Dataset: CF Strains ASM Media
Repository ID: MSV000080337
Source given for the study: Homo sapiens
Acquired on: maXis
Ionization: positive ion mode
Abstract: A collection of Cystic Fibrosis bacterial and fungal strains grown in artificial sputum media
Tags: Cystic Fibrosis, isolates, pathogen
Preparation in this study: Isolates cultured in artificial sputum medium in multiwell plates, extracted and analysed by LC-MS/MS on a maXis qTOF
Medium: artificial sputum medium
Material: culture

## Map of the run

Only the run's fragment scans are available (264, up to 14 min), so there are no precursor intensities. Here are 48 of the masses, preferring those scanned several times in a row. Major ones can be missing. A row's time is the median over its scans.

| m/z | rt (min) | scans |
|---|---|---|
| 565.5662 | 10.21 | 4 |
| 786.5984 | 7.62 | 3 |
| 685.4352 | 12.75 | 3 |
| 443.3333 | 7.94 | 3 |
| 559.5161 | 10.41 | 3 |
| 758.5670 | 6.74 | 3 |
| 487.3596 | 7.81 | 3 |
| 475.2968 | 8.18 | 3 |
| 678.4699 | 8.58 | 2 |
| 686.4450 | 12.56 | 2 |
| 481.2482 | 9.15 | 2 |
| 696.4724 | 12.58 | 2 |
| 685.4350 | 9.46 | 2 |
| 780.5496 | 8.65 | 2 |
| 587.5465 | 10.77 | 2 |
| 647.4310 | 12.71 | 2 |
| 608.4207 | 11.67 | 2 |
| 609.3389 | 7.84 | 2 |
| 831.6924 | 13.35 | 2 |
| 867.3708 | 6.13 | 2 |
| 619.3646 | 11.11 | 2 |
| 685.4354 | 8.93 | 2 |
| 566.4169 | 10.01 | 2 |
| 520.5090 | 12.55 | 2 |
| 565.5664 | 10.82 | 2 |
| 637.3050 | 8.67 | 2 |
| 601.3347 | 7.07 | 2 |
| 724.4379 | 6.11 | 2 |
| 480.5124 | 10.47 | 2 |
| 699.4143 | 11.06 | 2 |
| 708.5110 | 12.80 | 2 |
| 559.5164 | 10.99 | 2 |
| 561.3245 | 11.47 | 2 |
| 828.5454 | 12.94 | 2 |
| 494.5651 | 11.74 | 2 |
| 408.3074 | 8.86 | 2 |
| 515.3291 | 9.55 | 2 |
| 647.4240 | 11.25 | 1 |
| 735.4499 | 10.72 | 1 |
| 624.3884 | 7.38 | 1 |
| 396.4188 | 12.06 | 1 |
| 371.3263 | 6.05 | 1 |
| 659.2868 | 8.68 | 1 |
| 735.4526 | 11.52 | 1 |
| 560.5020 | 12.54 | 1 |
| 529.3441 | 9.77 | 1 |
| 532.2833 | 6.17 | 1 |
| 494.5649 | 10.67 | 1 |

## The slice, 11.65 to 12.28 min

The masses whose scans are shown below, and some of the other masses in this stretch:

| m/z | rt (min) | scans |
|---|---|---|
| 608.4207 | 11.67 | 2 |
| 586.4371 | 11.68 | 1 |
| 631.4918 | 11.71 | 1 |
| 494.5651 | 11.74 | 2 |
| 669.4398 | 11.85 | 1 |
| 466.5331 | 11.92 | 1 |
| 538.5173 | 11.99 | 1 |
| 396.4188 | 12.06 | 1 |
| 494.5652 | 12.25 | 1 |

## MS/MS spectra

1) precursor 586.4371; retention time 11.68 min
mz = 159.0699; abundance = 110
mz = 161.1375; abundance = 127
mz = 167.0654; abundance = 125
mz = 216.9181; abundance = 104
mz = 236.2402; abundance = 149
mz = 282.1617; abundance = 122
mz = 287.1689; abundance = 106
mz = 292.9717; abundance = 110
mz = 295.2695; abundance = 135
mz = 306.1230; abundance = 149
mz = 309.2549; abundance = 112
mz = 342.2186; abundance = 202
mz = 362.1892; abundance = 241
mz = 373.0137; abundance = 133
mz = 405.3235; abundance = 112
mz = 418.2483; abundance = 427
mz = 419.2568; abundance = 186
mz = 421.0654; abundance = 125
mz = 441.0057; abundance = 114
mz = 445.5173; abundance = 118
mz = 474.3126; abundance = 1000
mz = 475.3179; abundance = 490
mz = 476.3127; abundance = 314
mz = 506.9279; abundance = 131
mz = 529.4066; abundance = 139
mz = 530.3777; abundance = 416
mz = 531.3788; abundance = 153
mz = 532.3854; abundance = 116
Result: Best ion formula, uncertain: C38H56N3O2+. A better scan would help confirm this. Confidence 0.88.
Peaks:
  532.3854 C34H50N3O2+
  530.3777 C34H48N3O2+
  529.4066 C37H53O2+
  474.3126 C30H40N3O2+
  418.2483 C26H32N3O2+
  405.3235 C28H41N2+
  362.1892 C22H24N3O2+
  342.2186 C20H28N3O2+
  309.2549 C18H33N2O2+
  306.1230 C18H16N3O2+

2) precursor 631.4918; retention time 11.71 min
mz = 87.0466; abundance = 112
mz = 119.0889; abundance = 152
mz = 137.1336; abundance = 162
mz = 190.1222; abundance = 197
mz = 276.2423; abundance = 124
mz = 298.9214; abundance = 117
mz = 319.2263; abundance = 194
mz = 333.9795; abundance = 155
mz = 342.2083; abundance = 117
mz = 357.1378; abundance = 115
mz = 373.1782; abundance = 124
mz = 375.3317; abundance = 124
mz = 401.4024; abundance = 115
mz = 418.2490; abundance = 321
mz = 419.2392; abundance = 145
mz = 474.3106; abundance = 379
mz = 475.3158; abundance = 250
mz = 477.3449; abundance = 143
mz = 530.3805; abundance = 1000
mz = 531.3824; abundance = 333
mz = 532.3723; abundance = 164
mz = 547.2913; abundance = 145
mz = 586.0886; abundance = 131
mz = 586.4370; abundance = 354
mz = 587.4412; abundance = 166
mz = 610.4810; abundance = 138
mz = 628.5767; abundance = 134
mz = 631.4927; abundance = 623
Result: Mass differences fit C2H7N to 586.4370. By mass alone: 137.1336 C10H17+.

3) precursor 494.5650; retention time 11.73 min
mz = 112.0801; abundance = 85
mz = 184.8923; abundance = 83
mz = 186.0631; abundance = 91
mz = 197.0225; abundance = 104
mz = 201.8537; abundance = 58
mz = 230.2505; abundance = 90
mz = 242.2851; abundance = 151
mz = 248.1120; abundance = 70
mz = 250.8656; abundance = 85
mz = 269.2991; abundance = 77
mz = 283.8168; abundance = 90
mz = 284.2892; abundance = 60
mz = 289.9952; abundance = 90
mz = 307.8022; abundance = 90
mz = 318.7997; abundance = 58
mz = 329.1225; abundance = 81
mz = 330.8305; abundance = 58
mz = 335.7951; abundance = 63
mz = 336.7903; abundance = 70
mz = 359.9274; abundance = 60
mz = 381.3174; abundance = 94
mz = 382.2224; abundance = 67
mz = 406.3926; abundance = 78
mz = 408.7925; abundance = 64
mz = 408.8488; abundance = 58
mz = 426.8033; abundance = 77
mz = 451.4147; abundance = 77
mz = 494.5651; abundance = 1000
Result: Best ion formula, uncertain: C34H72N+.

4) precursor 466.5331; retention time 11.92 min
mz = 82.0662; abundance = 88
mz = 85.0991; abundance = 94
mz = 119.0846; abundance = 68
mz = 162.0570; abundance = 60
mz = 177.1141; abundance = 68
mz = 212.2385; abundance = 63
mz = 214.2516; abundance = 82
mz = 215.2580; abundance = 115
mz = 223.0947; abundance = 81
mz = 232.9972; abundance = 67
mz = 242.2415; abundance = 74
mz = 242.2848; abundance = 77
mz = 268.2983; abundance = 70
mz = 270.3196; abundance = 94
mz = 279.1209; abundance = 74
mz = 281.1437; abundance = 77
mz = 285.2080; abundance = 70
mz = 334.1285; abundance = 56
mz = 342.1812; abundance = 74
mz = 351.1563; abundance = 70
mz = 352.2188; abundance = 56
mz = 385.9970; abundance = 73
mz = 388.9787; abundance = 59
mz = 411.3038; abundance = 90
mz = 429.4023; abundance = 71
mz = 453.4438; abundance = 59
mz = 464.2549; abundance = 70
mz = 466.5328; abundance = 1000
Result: Best ion formula, uncertain: C32H68N+. A better scan would help confirm this.

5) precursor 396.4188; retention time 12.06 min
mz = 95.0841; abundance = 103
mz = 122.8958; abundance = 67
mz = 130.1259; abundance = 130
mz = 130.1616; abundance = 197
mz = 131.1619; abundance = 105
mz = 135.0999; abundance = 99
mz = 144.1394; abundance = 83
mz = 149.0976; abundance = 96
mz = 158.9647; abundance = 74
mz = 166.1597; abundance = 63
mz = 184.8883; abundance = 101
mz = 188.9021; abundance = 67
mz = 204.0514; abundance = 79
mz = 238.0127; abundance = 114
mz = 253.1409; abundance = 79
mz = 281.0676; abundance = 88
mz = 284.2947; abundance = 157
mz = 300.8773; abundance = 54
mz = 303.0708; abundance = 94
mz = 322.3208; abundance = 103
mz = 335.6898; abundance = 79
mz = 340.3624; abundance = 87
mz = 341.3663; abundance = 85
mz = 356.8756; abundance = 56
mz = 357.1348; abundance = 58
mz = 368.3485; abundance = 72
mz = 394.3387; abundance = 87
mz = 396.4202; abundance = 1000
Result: Best ion formula, uncertain: C26H54NO+. A better scan would help confirm this.

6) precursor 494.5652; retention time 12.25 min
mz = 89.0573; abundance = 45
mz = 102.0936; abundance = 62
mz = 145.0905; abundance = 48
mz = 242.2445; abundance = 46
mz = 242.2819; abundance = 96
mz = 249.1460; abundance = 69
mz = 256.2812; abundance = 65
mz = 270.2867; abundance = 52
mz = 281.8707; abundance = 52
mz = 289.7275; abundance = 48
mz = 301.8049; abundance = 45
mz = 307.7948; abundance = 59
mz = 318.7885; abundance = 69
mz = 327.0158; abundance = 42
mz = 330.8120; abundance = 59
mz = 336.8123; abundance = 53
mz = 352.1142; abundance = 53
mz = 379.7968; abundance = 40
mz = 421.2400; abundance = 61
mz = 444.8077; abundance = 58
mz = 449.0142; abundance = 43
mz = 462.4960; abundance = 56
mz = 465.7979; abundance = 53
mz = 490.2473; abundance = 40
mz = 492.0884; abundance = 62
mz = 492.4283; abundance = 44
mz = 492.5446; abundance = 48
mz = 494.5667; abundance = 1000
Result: Best ion formula, uncertain: C34H72N+.

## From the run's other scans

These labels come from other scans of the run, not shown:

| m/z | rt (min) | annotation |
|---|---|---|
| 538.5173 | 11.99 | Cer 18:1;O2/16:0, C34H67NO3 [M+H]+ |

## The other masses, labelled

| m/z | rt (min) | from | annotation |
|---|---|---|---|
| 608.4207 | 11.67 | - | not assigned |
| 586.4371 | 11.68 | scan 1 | tentatively C38H56N3O2+ |
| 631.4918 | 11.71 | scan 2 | not assigned |
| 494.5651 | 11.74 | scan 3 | tentatively C34H72N+ |
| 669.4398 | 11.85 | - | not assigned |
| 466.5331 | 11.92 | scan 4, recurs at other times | tentatively C32H68N+ (perhaps background, or a peak's tail) |
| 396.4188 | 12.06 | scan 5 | tentatively C26H54NO+ |
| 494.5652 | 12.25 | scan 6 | tentatively C34H72N+ |